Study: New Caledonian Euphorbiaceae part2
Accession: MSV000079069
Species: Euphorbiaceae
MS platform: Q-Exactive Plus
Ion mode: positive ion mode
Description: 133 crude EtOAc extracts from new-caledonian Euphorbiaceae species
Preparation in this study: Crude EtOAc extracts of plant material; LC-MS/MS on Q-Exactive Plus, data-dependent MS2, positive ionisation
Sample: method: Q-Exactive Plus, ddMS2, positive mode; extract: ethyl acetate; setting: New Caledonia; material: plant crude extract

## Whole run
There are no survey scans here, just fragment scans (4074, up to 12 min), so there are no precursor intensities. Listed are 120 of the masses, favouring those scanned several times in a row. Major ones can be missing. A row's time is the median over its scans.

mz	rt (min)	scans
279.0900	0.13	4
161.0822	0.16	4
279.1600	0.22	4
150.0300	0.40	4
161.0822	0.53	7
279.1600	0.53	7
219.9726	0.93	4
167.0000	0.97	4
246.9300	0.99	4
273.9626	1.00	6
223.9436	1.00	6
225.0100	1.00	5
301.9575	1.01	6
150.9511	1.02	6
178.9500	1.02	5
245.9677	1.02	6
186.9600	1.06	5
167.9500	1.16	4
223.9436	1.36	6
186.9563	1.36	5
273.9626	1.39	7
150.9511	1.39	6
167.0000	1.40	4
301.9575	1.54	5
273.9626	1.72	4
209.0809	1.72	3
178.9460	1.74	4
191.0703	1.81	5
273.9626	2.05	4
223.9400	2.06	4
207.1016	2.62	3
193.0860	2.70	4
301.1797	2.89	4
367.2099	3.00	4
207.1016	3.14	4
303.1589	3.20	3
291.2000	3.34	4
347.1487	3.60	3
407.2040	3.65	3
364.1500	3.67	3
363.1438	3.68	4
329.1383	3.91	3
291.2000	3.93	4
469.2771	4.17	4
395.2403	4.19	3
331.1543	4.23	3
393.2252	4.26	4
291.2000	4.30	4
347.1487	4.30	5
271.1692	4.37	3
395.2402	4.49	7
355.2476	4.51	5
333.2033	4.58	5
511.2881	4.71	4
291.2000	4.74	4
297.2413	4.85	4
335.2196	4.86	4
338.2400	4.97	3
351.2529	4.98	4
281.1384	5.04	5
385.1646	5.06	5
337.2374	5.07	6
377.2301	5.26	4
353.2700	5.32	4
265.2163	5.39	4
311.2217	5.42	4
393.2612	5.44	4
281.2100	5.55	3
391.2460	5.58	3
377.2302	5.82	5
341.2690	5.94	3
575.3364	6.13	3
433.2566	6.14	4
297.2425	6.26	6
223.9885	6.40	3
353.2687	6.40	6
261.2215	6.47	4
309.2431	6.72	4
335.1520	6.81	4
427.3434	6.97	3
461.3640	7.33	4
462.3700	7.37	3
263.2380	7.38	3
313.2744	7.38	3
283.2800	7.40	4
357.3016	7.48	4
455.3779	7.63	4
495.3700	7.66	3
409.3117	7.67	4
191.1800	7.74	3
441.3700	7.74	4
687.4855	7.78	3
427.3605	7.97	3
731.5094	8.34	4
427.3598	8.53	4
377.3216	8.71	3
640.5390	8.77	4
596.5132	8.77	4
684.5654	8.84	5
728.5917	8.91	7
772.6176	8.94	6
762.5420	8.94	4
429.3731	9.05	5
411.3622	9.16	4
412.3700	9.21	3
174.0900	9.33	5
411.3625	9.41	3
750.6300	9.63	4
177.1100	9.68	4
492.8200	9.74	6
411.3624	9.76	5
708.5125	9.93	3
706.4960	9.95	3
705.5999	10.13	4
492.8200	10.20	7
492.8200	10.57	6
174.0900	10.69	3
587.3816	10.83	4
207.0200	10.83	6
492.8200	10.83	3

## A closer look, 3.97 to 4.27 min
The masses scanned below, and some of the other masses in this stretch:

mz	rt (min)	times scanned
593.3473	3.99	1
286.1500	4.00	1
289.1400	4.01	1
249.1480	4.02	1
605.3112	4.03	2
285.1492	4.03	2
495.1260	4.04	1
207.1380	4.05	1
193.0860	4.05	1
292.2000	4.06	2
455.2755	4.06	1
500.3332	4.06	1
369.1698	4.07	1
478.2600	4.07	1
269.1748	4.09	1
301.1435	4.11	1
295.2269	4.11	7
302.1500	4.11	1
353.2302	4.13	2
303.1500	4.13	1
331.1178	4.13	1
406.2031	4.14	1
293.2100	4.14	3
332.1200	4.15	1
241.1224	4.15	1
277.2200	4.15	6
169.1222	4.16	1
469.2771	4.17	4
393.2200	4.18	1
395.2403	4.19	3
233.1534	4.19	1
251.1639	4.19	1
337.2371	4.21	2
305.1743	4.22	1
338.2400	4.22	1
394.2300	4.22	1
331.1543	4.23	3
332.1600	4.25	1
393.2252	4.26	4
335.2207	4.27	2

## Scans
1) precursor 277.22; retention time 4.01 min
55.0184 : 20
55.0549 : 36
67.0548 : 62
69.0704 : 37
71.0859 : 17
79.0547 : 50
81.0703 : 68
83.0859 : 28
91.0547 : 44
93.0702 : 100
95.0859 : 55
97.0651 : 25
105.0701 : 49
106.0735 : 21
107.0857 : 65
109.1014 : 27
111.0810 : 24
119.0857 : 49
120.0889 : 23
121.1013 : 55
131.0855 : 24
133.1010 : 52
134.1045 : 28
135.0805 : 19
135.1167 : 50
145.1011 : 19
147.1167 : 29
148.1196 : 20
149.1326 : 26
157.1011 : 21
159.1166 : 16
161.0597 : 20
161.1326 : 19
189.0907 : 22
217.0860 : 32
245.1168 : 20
By mass alone: 71.0859 C5H11+, 69.0704 C5H9+, 67.0548 C5H7+, 55.0549 C4H7+, 55.0184 C3H3O+. Formula: undetermined. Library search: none.

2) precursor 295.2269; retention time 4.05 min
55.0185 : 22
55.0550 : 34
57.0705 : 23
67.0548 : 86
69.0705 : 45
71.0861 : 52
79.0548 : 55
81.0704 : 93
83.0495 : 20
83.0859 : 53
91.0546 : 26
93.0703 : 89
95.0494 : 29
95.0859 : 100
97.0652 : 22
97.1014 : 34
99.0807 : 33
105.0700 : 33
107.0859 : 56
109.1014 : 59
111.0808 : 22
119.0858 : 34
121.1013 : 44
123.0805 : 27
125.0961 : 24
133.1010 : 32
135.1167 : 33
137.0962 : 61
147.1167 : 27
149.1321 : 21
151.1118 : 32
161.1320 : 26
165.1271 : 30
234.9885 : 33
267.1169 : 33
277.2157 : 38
Assigned ions: 95.0859 C7H11+, 93.0703 C7H9+, 81.0704 C6H9+. C18H30O3, seen as [M+H]+: FA 18:3;O. Only the carbons, unsaturation and extra oxygens of the chain are known. Compound class: fatty acid.

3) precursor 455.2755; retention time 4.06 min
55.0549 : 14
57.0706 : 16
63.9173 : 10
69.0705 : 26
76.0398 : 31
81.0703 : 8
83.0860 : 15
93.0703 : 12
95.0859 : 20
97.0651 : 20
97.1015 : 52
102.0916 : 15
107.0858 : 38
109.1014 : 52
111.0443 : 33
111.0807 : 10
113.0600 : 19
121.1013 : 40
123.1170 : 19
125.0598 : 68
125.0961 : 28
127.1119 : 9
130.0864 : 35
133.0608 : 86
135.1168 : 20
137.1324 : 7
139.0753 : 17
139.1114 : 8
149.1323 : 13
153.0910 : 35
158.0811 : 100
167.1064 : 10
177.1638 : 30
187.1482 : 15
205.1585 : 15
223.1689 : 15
By mass alone: 109.1014 C8H13+, 107.0858 C8H11+, 97.1015 C7H13+, 76.0398 C2H6NO2+, 69.0705 C5H9+. Formula: undetermined. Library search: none.

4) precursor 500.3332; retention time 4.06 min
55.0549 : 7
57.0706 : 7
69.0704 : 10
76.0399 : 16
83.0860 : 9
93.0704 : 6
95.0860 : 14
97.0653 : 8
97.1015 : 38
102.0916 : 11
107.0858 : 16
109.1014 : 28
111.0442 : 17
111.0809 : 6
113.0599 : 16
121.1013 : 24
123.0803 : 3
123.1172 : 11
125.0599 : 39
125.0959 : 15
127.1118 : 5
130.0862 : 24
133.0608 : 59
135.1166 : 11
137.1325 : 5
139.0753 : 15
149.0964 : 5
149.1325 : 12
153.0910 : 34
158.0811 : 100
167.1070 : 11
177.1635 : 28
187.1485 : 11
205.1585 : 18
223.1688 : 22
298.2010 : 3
By mass alone: 109.1014 C8H13+, 107.0858 C8H11+, 97.1015 C7H13+, 95.0860 C7H11+, 76.0399 C2H6NO2+. Formula: undetermined. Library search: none.

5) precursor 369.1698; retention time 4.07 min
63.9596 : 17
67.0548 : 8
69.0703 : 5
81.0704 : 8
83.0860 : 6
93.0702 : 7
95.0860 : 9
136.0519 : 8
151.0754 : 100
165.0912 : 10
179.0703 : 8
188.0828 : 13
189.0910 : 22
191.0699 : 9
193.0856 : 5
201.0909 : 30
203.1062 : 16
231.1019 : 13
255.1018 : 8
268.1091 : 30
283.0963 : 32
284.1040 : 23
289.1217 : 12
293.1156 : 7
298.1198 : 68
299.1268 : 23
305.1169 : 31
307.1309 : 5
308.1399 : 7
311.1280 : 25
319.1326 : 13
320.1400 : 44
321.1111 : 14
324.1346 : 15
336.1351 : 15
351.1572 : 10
Assigned ions: 283.0963 C17H15O4+, 151.0754 C9H11O2+. [M+H-H2O]+ of eudesmin (C22H26O6); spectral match. c1(OC)ccc(C2OCC3C(c4ccc(OC)c(OC)c4)OCC23)cc1OC. Compound class: Lignans, neolignans and related compounds > Furanoid lignans.

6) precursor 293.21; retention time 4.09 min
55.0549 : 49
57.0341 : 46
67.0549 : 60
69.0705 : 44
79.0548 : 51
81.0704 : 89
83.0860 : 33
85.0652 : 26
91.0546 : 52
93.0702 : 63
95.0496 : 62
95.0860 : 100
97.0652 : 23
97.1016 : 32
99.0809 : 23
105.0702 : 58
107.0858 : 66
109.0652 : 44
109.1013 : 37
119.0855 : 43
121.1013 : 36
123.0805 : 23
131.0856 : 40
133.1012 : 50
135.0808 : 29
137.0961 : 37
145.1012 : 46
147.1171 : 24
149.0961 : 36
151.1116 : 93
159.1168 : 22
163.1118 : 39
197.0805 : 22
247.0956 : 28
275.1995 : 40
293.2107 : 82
C18H30O4, seen as [M+H-H2O]+: FA 18:3;O2. Only the carbons, unsaturation and extra oxygens of the chain are known. Compound class: fatty acid.

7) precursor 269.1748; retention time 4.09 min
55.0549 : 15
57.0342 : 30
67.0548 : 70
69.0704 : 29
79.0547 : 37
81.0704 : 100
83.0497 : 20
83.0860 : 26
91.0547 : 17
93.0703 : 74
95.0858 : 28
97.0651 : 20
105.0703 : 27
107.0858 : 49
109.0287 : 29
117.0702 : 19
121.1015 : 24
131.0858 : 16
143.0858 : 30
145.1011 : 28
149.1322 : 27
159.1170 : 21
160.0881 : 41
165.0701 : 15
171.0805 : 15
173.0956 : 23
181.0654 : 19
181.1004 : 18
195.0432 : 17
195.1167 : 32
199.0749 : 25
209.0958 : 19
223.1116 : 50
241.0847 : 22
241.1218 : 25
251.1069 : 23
By mass alone: 107.0858 C8H11+, 93.0703 C7H9+, 81.0704 C6H9+, 79.0547 C6H7+, 67.0548 C5H7+. Formula: undetermined. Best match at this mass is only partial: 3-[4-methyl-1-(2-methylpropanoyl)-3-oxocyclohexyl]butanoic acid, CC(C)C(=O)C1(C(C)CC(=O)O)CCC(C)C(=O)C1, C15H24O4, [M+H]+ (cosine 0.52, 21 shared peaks).

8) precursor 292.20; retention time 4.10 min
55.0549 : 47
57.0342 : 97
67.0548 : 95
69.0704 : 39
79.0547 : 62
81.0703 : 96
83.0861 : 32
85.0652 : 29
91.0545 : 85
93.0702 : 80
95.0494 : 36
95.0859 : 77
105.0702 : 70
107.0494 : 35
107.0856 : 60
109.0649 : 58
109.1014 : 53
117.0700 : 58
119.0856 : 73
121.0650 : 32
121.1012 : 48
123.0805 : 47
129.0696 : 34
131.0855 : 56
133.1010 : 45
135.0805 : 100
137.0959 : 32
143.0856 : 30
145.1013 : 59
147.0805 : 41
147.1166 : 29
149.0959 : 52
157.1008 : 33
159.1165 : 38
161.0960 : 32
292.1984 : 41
By mass alone: 93.0702 C7H9+, 91.0545 C7H7+, 81.0703 C6H9+, 67.0548 C5H7+, 57.0342 C3H5O+. Formula: undetermined. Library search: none.

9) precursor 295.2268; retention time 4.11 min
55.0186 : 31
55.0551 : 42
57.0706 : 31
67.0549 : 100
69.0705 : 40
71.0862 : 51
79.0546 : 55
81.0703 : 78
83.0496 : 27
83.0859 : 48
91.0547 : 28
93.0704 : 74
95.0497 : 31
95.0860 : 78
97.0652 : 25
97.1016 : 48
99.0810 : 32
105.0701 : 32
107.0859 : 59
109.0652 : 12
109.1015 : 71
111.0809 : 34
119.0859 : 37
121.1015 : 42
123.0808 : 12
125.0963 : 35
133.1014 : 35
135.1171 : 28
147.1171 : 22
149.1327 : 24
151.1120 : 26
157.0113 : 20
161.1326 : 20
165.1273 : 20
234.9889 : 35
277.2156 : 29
[M+H]+ of FA 18:3;O, C18H30O3; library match, given at the level the spectrum supports. Belongs to fatty acid.

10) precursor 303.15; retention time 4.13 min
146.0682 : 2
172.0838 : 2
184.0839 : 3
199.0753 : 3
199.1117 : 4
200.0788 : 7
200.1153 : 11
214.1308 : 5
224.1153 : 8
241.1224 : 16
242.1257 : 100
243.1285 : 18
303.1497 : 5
Tentative composition C18H21O4+. What was isolated is the M+2 isotope of that ion.

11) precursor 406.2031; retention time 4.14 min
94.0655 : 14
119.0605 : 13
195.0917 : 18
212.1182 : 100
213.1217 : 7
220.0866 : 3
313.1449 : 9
By mass alone: 119.0605 C7H7N2+, 94.0655 C6H8N+. Formula: undetermined. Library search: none.

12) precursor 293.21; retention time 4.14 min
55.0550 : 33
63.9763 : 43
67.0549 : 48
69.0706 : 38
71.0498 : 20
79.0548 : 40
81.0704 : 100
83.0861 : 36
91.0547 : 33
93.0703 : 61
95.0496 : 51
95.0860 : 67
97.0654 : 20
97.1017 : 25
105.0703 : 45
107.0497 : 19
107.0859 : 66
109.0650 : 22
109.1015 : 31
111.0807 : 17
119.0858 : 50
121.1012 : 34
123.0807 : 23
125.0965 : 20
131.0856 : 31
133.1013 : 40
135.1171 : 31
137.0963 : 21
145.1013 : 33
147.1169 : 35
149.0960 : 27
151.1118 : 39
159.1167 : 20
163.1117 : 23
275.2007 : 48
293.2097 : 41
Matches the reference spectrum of FA 18:3;O2: C18H30O4, ion [M+H-H2O]+. Compound class: fatty acid.

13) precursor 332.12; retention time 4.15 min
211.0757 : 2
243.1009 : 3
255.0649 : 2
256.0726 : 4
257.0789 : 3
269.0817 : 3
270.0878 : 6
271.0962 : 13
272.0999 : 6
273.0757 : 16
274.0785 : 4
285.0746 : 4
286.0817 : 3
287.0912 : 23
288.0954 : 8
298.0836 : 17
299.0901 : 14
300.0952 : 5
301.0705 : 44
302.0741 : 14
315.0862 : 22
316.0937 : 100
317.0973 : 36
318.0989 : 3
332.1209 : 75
Likely formula C18H18O6 ([M+H]+, ion C18H19O6+). What was isolated is the M+1 isotope of that ion. Estimated probability 0.74.

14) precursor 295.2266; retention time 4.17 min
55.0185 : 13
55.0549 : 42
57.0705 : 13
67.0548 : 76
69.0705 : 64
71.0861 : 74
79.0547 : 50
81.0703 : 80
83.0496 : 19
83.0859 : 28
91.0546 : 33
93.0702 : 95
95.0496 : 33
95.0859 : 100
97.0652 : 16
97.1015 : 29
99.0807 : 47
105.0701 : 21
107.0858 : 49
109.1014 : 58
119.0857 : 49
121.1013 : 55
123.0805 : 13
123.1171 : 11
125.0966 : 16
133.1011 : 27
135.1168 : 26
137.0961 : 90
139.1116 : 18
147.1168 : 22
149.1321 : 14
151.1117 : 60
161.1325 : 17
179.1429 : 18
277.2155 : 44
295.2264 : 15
FA 18:3;O, C18H30O3, [M+H]+ (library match). Only the carbons, unsaturation and extra oxygens of the chain are known. (fatty acid)

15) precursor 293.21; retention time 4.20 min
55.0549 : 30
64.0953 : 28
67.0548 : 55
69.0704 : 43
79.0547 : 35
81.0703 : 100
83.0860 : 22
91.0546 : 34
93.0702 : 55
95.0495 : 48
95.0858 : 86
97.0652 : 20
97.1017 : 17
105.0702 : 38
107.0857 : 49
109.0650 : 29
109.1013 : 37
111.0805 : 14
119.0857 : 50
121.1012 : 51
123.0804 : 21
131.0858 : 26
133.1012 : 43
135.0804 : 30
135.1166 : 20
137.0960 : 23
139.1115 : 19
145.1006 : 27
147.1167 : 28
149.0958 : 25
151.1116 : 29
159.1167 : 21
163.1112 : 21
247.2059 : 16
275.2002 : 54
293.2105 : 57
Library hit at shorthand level: FA 18:3;O2 | C18H30O4 | [M+H-H2O]+. Belongs to fatty acid.

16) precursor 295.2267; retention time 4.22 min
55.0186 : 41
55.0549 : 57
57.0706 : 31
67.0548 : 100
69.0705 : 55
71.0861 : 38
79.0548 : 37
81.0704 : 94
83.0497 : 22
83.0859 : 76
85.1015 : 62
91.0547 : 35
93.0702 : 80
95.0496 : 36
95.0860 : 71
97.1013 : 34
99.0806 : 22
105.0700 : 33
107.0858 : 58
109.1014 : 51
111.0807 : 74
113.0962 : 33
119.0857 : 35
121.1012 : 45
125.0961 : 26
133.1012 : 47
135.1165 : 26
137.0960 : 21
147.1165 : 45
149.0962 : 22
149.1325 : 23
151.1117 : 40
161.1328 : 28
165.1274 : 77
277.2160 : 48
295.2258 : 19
FA 18:3;O, C18H30O3, [M+H]+ (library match). Class: fatty acid.

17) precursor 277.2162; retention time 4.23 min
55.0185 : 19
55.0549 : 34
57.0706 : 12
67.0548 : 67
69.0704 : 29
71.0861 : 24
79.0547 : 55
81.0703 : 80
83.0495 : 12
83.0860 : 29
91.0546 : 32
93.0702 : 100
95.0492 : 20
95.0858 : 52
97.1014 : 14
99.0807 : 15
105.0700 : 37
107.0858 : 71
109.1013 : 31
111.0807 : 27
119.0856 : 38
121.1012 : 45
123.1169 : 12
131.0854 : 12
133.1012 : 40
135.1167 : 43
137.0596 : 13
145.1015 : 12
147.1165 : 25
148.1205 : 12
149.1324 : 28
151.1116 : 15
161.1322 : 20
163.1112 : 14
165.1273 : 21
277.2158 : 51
[M+H]+ of FA 18:4, C18H28O2; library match, given at the level the spectrum supports. (fatty acid)

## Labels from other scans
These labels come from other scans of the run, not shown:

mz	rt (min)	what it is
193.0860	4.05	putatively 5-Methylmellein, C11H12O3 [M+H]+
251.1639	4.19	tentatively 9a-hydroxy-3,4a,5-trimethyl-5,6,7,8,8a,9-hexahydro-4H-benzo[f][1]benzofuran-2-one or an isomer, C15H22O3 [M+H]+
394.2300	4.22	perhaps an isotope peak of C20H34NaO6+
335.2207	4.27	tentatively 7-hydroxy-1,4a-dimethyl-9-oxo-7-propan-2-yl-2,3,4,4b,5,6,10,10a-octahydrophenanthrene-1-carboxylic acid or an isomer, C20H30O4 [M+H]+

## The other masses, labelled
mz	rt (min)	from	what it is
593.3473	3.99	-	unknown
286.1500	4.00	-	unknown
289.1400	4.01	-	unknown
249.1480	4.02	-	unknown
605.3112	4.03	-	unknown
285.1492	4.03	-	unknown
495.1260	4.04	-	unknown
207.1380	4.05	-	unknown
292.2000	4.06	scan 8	unknown
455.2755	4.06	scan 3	unknown
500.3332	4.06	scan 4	unknown
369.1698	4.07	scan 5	putatively eudesmin, C22H26O6 [M+H-H2O]+
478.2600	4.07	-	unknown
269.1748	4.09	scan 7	unknown
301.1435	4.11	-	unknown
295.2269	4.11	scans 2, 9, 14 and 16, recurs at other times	putatively FA 18:3;O, C18H30O3 [M+H]+ (perhaps background, or a peak's tail)
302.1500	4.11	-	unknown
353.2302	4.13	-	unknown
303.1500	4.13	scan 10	perhaps an isotope peak of C18H21O4+
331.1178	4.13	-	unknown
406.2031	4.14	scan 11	unknown
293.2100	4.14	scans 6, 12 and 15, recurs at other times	putatively FA 18:3;O2, C18H30O4 [M+H-H2O]+ (perhaps background, or a peak's tail)
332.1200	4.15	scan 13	perhaps an isotope peak of C18H19O6+
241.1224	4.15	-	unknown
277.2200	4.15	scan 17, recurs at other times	putatively FA 18:4, C18H28O2 [M+H]+ (perhaps background, or a peak's tail)
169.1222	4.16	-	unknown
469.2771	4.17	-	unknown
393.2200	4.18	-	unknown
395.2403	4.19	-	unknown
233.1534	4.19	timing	probably [M+H-H2O]+ of the molecule that gives 251.1639 (C15H22O3)
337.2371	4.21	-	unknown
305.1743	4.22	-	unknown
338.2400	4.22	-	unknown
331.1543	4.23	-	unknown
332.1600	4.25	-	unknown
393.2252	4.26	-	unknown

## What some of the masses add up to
- At 4.19 min, 2 masses probably come from one molecule, tentatively 9a-hydroxy-3,4a,5-trimethyl-5,6,7,8,8a,9-hexahydro-4H-benzo[f][1]benzofuran-2-one or an isomer (C15H22O3): 251.1639 [M+H]+ and 233.1534 [M+H-H2O]+.